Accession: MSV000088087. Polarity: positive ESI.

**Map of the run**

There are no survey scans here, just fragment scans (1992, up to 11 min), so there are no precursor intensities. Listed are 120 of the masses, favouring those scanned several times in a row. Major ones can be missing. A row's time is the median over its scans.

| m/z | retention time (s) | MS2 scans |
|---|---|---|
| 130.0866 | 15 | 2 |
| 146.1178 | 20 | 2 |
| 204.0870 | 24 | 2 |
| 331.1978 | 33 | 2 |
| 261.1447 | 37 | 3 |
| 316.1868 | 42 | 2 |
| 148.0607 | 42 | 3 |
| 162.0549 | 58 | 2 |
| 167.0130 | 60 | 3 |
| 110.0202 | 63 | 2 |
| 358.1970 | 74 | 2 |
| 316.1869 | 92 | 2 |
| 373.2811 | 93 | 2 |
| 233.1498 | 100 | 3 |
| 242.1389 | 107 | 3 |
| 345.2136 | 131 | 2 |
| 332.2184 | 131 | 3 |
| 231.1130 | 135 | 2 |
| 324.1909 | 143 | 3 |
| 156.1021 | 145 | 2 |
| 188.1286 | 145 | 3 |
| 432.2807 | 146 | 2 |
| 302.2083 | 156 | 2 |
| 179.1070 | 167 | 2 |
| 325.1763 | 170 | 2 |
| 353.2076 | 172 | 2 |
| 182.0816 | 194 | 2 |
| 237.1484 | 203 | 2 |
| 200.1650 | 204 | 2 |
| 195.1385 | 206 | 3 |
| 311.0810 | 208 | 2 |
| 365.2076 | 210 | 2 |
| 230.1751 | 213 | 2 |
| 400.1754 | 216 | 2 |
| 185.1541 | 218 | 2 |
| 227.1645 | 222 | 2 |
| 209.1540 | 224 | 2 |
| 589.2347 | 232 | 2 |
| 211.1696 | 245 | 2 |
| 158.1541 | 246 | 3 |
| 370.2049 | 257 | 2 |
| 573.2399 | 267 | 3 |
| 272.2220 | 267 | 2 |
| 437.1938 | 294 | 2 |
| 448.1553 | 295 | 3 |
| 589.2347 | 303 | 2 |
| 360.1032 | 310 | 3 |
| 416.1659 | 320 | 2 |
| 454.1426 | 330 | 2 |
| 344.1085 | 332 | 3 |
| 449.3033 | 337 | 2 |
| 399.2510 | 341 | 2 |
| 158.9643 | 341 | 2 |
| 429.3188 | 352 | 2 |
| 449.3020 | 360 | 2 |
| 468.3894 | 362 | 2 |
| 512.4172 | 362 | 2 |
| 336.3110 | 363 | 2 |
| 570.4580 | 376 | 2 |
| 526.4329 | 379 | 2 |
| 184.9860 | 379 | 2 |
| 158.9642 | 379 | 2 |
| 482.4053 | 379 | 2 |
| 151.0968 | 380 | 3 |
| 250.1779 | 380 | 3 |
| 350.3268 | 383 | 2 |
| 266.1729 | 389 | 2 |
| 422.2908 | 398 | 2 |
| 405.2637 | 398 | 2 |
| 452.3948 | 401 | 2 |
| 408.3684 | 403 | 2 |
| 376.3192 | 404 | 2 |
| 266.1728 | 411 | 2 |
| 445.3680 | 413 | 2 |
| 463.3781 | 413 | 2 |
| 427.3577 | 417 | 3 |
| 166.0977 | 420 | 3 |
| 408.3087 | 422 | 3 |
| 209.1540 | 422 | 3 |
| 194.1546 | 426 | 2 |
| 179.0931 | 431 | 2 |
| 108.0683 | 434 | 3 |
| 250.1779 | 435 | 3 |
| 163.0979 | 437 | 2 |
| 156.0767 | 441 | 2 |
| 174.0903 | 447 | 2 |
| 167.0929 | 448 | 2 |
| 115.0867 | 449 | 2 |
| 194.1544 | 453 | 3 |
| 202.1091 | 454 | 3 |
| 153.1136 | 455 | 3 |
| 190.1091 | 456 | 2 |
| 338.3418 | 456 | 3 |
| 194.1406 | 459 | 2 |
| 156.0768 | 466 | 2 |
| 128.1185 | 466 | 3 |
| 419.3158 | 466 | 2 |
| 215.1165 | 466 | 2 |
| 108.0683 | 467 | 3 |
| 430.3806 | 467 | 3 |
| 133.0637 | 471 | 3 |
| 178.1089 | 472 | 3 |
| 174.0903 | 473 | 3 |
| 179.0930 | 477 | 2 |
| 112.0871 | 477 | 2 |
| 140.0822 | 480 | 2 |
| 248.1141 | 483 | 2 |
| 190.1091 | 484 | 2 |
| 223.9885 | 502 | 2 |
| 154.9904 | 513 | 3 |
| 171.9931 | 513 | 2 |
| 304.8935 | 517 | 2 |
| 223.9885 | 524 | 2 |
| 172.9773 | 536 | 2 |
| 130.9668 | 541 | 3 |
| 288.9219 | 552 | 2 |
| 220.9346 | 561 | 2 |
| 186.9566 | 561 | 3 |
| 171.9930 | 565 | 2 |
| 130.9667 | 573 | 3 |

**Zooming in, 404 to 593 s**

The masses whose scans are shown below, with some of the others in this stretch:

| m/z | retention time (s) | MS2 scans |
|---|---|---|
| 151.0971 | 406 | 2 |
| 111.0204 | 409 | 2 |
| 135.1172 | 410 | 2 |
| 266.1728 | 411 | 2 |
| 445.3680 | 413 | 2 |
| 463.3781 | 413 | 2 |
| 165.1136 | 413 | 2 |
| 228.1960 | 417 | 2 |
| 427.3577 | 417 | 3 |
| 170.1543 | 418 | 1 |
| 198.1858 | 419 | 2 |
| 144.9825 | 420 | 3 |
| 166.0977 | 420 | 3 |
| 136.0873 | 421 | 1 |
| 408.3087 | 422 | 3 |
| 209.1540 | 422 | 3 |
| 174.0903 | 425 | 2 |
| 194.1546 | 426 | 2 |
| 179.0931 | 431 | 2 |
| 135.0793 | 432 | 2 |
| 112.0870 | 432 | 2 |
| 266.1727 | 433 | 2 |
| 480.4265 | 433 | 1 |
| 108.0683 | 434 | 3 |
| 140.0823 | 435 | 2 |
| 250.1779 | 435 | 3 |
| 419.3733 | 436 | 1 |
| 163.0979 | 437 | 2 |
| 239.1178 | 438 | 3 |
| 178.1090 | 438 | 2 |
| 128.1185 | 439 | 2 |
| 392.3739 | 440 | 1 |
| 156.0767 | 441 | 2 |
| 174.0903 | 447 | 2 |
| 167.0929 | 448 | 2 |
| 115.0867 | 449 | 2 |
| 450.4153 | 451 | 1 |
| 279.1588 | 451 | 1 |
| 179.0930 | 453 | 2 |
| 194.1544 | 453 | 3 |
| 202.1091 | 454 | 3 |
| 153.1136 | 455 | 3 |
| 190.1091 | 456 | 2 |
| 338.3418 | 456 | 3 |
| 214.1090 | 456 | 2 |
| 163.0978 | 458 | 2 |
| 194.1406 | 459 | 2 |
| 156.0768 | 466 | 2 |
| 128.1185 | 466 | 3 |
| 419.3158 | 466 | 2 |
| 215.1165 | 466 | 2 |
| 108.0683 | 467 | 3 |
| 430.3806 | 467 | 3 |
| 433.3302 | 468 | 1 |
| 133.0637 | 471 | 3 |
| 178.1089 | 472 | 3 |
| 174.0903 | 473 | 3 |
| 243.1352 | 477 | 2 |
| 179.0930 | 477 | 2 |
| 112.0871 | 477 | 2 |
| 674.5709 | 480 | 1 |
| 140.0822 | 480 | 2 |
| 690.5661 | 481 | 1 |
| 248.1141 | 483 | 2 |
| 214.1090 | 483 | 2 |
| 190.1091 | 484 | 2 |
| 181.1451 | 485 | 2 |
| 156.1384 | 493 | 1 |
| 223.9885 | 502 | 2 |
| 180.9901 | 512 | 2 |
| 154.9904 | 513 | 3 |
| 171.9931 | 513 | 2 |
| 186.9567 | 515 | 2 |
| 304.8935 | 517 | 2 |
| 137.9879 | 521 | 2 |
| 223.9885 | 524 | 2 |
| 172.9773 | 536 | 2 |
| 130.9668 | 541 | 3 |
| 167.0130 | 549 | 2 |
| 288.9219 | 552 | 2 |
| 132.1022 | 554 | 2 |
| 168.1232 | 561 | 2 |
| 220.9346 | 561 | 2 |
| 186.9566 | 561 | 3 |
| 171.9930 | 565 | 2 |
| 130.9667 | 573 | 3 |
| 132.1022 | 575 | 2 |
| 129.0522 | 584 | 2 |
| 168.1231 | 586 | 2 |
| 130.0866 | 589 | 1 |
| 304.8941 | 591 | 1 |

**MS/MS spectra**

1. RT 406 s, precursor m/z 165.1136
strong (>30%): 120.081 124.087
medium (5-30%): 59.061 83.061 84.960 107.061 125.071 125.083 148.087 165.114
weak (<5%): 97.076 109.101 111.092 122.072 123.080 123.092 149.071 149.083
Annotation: Ion formula C8H13N4+; adduct and structure open.

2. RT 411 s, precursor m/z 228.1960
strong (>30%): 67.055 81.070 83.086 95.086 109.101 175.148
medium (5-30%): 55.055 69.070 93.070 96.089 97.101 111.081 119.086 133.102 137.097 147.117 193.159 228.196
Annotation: Ion formula C13H26NO2+; adduct and structure open.

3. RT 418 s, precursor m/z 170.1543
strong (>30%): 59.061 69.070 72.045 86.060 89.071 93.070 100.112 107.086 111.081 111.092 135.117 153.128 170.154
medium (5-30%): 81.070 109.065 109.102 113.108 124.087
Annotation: Tentative composition C10H20NO+.

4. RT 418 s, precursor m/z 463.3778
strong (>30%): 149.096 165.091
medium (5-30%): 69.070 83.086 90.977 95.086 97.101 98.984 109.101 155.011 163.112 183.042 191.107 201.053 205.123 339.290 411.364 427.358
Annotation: Tentatively Cc1c(C)c2c(c(C)c1O)CCC(C)(CCCC(C)CCCC(C)(O)CCCC(C)(C)O)O2 or a related isomer (C29H50O4, [M+H]+). Class: Prenol lipids. A better scan would help confirm this.
Candidates for C29H50O4 [M+H]+, with the chance of each: Cc1c(C)c2c(c(C)c1O)CCC(C)(CCCC(C)CCCC(C)(O)CCCC(C)(C)O)O2 0.31; Cc1c(C)c2c(c(C)c1O)CCC(C)(CCCC(C)CC(O)CC(C)CCCC(C)(C)O)O2 0.05; none of these 0.64

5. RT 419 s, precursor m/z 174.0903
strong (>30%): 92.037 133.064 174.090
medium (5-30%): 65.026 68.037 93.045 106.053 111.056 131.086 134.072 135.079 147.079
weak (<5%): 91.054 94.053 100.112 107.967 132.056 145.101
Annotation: Neutral losses: HCN to 147.079, HNCO to 131.086. Low-mass fragments fit 134.072 C7H8N3+, 132.056 C7H6N3+, 131.086 C10H11+, 100.112 C6H14N+, 91.054 C7H7+.

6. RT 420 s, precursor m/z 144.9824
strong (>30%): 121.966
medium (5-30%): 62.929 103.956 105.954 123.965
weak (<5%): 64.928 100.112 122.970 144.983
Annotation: Likely inorganic or metal-containing ion.

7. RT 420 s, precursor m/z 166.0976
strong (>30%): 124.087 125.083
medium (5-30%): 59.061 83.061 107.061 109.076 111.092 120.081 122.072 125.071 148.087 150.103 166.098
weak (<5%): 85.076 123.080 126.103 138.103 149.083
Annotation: Fragment formulas: 148.087 C8H10N3+, 124.087 C6H10N3+, 122.072 C6H8N3+, 109.076 C6H9N2+, 107.061 C6H7N2+, 83.061 C4H7N2+. Likely formula C8H11N3O ([M+H]+, ion C8H12N3O+).
Candidates for C8H11N3O [M+H]+, with the chance of each: N-(2,5-dimethylpyrimidin-4-yl)acetamide, CC(=O)Nc1nc(C)ncc1C (in silico) 0.09; CC(=O)Nc1cnc(C)nc1C (in silico) 0.04; CC(=O)Nc1nc(C)cnc1C (in silico) 0.04; none of these 0.83

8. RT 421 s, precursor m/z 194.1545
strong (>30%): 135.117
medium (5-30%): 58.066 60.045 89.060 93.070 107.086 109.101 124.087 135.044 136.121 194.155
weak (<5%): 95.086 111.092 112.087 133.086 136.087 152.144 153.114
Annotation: Tentative composition C12H20NO+. A better scan would help confirm this.

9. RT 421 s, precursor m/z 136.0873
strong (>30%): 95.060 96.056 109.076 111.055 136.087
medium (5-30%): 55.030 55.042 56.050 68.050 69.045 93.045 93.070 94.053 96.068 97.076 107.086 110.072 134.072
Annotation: Fragments: 96.056 C4H6N3+, 95.060 C5H7N2+. Tentative composition C7H10N3+.

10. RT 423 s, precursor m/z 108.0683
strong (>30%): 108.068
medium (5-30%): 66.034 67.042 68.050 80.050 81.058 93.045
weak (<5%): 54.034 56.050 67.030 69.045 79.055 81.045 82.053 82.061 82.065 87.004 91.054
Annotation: Neutral losses: HCN to 81.058. Low-mass fragments fit 93.045 C5H5N2+, 80.050 C5H6N+, 68.050 C4H6N+, 67.030 C3H3N2+, 66.034 C4H4N+.

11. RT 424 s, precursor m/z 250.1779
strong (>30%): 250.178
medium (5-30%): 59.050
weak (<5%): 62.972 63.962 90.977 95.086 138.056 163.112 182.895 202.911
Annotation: Ion formula C13H25NNaO2+; adduct and structure open. This ion alone may not settle the call.

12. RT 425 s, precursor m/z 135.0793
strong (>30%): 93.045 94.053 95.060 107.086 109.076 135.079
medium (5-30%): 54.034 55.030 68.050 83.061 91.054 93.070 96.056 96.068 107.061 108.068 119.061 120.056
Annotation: Neutral losses: HCN to 108.068, CO to 107.086, C2H2O to 93.070. Low-mass fragments fit 107.086 C8H11+, 96.056 C4H6N3+, 95.060 C5H7N2+, 93.045 C5H5N2+, 68.050 C4H6N+.

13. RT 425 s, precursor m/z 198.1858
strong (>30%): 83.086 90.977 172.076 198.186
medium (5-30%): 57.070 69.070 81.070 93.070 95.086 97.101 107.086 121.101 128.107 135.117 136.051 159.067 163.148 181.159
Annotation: Likely formula C12H23NO ([M+H]+, ion C12H24NO+).

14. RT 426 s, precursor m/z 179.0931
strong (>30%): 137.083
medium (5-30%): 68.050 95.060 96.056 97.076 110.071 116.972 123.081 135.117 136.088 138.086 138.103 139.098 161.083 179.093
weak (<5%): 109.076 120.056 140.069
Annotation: Fragments: 137.083 C6H9N4+, 95.060 C5H7N2+. Tentative composition C8H11N4O+.

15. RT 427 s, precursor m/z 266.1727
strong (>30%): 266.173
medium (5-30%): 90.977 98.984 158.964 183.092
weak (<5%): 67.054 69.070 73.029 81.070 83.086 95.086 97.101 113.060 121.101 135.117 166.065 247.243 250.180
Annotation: Ion formula C13H25NNaO3+; adduct and structure open. This ion alone may not settle the call.

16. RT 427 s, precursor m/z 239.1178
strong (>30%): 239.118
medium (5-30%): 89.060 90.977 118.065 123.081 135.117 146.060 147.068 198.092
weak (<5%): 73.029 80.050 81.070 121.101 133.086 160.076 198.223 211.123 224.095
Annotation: Likely formula C15H14N2O ([M+H]+, ion C15H15N2O+). A better scan would help confirm this.
Candidates for C15H14N2O [M+H]+, with the chance of each: 1-methyl-3-(pyridin-4-ylmethyl)-3H-indol-2-one, CN1C(=O)C(Cc2ccncc2)c2ccccc21 0.09; 1-methyl-3-(pyridin-3-ylmethyl)-3H-indol-2-one, CN1C(=O)C(Cc2cccnc2)c2ccccc21 0.03; none of these 0.88

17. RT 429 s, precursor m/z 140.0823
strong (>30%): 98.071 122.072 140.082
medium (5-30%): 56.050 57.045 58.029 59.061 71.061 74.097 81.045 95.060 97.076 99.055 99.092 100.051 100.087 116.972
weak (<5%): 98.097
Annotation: Likely formula C6H9N3O ([M+H]+, ion C6H10N3O+).

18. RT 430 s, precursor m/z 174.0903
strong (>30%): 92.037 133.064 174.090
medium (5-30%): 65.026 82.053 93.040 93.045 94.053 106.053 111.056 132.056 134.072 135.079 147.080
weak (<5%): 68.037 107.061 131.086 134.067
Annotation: Neutral losses: HCN to 147.080. Low-mass fragments fit 134.072 C7H8N3+, 132.056 C7H6N3+, 107.061 C6H7N2+.

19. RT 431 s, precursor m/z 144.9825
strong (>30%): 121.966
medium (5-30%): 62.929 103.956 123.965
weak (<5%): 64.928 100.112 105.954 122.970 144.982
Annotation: Likely inorganic or metal-containing ion.

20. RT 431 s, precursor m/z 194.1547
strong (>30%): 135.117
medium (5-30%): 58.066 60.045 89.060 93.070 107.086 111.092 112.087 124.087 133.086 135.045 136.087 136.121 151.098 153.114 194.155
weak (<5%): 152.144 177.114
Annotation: Tentative composition C12H20NO+. The call may need more than this one scan.

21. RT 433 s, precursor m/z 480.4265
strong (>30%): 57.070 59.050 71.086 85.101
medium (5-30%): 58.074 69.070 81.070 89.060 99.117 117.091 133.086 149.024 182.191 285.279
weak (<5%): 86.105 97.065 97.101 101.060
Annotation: Tentatively CCCCCCCCCCCCCOCC(C)OCC(C)OCC(C)OCCOCCO or a related isomer (C26H54O6, [M+NH4]+).
Candidates for C26H54O6 [M+NH4]+, with the chance of each: CCCCCCCCCCCCCOCC(C)OCC(C)OCC(C)OCCOCCO 0.35; CCCCCCCCCCCCCCOCC(C)OCC(C)OCCOCCOCCO 0.05; none of these 0.60

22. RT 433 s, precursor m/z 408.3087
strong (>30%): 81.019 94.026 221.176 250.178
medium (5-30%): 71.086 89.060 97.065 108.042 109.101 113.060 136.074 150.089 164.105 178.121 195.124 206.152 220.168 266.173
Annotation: Tentative composition C22H43NNaO4+. This ion alone may not settle the call.

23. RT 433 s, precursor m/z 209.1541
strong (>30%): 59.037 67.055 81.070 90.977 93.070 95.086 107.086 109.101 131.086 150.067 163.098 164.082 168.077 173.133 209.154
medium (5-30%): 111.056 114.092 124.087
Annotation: Neutral losses: 2 H2O to 173.133. Low-mass fragments fit 107.086 C8H11+, 95.086 C7H11+, 93.070 C7H9+, 81.070 C6H9+, 67.055 C5H7+.

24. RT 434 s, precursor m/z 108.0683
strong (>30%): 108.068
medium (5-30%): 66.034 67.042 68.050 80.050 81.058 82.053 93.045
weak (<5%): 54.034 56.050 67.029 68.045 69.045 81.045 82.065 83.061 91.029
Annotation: Neutral losses: HCN to 81.058. Low-mass fragments fit 93.045 C5H5N2+, 80.050 C5H6N+, 68.050 C4H6N+, 67.029 C3H3N2+, 66.034 C4H4N+.

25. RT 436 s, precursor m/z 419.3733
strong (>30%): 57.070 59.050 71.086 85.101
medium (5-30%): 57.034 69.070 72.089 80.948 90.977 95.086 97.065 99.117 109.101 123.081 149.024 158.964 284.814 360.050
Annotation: Tentatively CCCCCCCCCCCCOCC(C)OCC(C)OCC(C)OCC(C)O or a related isomer (C24H50O5, [M+H]+).

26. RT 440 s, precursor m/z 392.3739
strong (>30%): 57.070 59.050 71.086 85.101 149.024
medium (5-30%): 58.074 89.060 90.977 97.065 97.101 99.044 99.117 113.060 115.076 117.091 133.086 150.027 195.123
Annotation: Fragments: 99.044 C5H7O2+, 97.065 C6H9O+, 85.101 C6H13+, 71.086 C5H11+, 59.050 C3H7O+, 57.070 C4H9+. Likely formula C22H46O4 ([M+NH4]+, ion C22H50NO4+).
Candidates for C22H46O4 [M+NH4]+, with the chance of each: 2-[2-(2-hexadecoxyethoxy)ethoxy]ethanol, CCCCCCCCCCCCCCCCOCCOCCOCCO 0.24; CCCCCCCCCCCCCOCC(C)OCC(C)OCC(C)O (in silico) 0.06; none of these 0.70

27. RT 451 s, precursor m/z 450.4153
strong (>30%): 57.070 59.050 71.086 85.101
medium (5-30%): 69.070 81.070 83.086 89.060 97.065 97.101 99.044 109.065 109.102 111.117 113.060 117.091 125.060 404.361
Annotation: Assigned product ions: 85.101 C6H13+, 71.086 C5H11+, 57.070 C4H9+. Likely formula C25H52O5 ([M+NH4]+, ion C25H56NO5+).
Candidates for C25H52O5 [M+NH4]+, with the chance of each: CCCCCCCCCCCCCOCC(C)OCC(C)OCC(C)OCC(C)O (in silico) 0.19; none of these 0.81

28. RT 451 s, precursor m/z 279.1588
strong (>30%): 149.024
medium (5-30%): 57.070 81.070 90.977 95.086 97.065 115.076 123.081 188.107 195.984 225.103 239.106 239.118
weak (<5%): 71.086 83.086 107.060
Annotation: Tentative composition C16H23O4+. Class: Benzene and substituted derivatives.
Candidates for C16H22O4 [M+H]+, with the chance of each: Dibutyl phthalate, CCCCOC(=O)c1ccccc1C(=O)OCCCC 0.13; Diisobutyl phthalate, CC(C)COC(=O)c1ccccc1C(=O)OCC(C)C 0.05; Octyl hydrogen phthalate, CCCCCCCCOC(=O)c1ccccc1C(=O)O 0.03; none of these 0.79

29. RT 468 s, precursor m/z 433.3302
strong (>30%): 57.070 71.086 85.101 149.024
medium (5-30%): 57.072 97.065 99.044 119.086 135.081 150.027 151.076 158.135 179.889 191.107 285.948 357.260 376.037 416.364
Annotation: Peaks explained: 149.024 C8H5O3+, 85.101 C6H13+, 71.086 C5H11+, 57.070 C4H9+. Likely formula C27H44O4 ([M+H]+, ion C27H45O4+).
Candidates for C27H44O4 [M+H]+, with the chance of each: CC(C)CCCCCCCOC(=O)c1ccccc1C(=O)OCCCCCCC(C)C 0.14; 2-O-decyl 1-O-nonyl benzene-1,2-dicarboxylate, CCCCCCCCCCOC(=O)c1ccccc1C(=O)OCCCCCCCCC 0.09; none of these 0.77

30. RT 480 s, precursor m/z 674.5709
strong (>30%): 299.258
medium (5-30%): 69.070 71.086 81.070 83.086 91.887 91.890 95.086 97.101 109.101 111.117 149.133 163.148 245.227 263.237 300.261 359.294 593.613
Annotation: Likely formula C42H72O5 ([M+NH4]+, ion C42H76NO5+).

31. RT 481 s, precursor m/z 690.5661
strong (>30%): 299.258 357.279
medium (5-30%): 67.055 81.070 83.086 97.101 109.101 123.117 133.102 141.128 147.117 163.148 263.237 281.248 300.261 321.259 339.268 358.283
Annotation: Assigned product ions: 357.279 C24H37O2+, 299.258 C18H35O3+. Likely formula C42H72O6 ([M+NH4]+, ion C42H76NO6+).

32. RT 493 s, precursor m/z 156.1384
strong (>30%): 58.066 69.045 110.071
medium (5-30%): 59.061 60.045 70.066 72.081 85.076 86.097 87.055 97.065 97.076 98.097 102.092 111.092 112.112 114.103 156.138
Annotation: Fragment formulas: 112.112 C7H14N+, 98.097 C6H12N+, 97.065 C6H9O+, 72.081 C4H10N+, 70.066 C4H8N+, 58.066 C3H8N+. Likely formula C9H17NO ([M+H]+, ion C9H18NO+).

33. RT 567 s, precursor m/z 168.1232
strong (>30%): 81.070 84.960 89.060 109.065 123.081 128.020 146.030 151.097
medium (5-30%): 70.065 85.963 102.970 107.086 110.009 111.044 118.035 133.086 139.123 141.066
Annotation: Ion formula C6H18NO4+; adduct and structure open. Much of the strong signal is not assigned to this ion.

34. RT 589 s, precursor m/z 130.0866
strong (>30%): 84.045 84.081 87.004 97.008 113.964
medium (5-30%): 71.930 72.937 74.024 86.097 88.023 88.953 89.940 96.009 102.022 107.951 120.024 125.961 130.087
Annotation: Fragments: 86.097 C5H12N+, 84.081 C5H10N+, 84.045 C4H6NO+. Likely formula C6H11NO2 ([M+H]+, ion C6H12NO2+). Much of the strong signal is not assigned to this ion.

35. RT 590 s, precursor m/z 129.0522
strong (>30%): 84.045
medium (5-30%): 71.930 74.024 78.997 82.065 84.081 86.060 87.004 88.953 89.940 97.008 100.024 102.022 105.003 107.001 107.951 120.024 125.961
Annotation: Low-mass fragments fit 84.045 C4H6NO+, 74.024 C2H4NO2+. Often a marker: 84.045 (glutamate or glutamine fragment); isomers are possible.

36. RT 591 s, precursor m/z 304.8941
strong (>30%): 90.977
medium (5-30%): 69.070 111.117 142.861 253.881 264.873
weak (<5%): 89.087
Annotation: Likely inorganic or metal-containing ion.

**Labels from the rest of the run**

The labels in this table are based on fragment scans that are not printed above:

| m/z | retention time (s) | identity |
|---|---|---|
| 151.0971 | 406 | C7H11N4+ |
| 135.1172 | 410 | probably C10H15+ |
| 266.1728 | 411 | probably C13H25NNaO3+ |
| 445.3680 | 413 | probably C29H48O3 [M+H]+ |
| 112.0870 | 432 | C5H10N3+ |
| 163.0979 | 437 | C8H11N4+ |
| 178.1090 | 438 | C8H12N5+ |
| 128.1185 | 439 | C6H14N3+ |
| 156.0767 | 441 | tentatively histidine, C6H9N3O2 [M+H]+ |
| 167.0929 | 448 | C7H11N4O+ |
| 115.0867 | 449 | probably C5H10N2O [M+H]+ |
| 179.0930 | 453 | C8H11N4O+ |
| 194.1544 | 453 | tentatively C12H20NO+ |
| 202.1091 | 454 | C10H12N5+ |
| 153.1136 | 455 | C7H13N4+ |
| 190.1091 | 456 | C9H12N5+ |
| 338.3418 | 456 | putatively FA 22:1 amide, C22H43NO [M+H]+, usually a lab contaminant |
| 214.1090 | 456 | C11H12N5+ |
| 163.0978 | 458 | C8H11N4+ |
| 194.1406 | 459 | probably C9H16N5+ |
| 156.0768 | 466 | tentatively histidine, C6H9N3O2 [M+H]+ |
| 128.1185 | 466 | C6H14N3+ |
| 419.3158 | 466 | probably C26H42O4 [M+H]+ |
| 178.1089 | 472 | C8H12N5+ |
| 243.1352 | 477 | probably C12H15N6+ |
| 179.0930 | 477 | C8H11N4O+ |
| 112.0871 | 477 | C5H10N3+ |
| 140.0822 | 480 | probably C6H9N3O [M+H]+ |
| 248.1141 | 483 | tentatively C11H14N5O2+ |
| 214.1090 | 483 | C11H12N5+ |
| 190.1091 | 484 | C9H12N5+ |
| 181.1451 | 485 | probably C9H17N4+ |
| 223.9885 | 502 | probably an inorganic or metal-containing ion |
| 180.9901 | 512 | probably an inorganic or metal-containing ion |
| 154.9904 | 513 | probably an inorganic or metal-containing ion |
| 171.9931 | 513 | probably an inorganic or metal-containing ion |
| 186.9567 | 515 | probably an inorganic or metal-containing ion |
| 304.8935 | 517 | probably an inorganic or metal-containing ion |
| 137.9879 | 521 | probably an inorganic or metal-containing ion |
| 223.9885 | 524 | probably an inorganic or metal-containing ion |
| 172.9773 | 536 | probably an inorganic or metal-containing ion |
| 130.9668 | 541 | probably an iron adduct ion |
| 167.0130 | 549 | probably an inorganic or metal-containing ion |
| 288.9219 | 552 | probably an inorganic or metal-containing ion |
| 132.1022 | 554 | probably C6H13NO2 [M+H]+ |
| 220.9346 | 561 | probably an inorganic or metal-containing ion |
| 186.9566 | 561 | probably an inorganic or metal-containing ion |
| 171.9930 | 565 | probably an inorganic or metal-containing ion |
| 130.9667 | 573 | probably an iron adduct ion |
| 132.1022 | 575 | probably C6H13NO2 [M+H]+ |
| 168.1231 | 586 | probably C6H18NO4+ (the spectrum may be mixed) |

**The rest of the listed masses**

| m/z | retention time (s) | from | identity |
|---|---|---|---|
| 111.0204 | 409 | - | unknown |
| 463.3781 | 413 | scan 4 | tentatively Cc1c(C)c2c(c(C)c1O)CCC(C)(CCCC(C)CCCC(C)(O)CCCC(C)(C)O)O2 or an isomer, C29H50O4 [M+H]+ |
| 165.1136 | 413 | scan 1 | C8H13N4+ |
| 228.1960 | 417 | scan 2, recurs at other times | C13H26NO2+ (perhaps background, or a peak's tail) |
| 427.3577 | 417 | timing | probably [M+H-2H2O]+ of the molecule that gives 463.3781 (C29H50O4) |
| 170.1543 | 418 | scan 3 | tentatively C10H20NO+ |
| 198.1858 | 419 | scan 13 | probably C12H23NO [M+H]+ |
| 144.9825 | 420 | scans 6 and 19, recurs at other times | probably an inorganic or metal-containing ion (perhaps background, or a peak's tail) |
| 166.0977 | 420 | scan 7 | probably C8H11N3O [M+H]+ |
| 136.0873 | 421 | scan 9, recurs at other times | tentatively C7H10N3+ (perhaps background, or a peak's tail) |
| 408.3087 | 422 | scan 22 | tentatively C22H43NNaO4+ |
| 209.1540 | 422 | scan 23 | unknown |
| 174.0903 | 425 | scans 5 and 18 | unknown |
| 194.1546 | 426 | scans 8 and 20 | tentatively C12H20NO+ |
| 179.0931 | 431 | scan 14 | tentatively C8H11N4O+ |
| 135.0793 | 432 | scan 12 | unknown |
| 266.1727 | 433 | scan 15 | probably C13H25NNaO3+ |
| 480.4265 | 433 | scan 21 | tentatively CCCCCCCCCCCCCOCC(C)OCC(C)OCC(C)OCCOCCO or an isomer, C26H54O6 [M+NH4]+, usually a lab contaminant |
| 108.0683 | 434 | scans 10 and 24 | unknown |
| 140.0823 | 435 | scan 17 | probably C6H9N3O [M+H]+ |
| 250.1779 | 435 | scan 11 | probably C13H25NNaO2+ |
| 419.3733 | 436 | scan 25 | tentatively CCCCCCCCCCCCOCC(C)OCC(C)OCC(C)OCC(C)O or an isomer, C24H50O5 [M+H]+, usually a lab contaminant |
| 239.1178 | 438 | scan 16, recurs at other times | probably C15H14N2O [M+H]+ (perhaps background, or a peak's tail) |
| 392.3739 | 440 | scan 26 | probably C22H46O4 [M+NH4]+ |
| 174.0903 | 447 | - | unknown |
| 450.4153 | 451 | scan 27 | probably C25H52O5 [M+NH4]+ |
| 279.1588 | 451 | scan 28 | tentatively C16H23O4+ |
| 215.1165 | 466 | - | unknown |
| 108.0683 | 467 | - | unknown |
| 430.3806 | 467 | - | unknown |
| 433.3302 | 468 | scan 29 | probably C27H44O4 [M+H]+ |
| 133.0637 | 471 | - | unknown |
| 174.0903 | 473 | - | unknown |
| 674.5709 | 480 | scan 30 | probably C42H72O5 [M+NH4]+ |
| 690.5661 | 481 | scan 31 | probably C42H72O6 [M+NH4]+ |
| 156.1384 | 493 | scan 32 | probably C9H17NO [M+H]+ |
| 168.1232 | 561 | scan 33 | probably C6H18NO4+ (the spectrum may be mixed) |
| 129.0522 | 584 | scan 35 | unknown |
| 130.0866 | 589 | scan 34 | probably C6H11NO2 [M+H]+ (the spectrum may be mixed) |
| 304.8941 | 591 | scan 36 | probably an inorganic or metal-containing ion |

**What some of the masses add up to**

- At 413 s, 2 masses probably come from one molecule, tentatively Cc1c(C)c2c(c(C)c1O)CCC(C)(CCCC(C)CCCC(C)(O)CCCC(C)(C)O)O2 or an isomer (C29H50O4): 463.3781 [M+H]+ and 427.3577 [M+H-2H2O]+.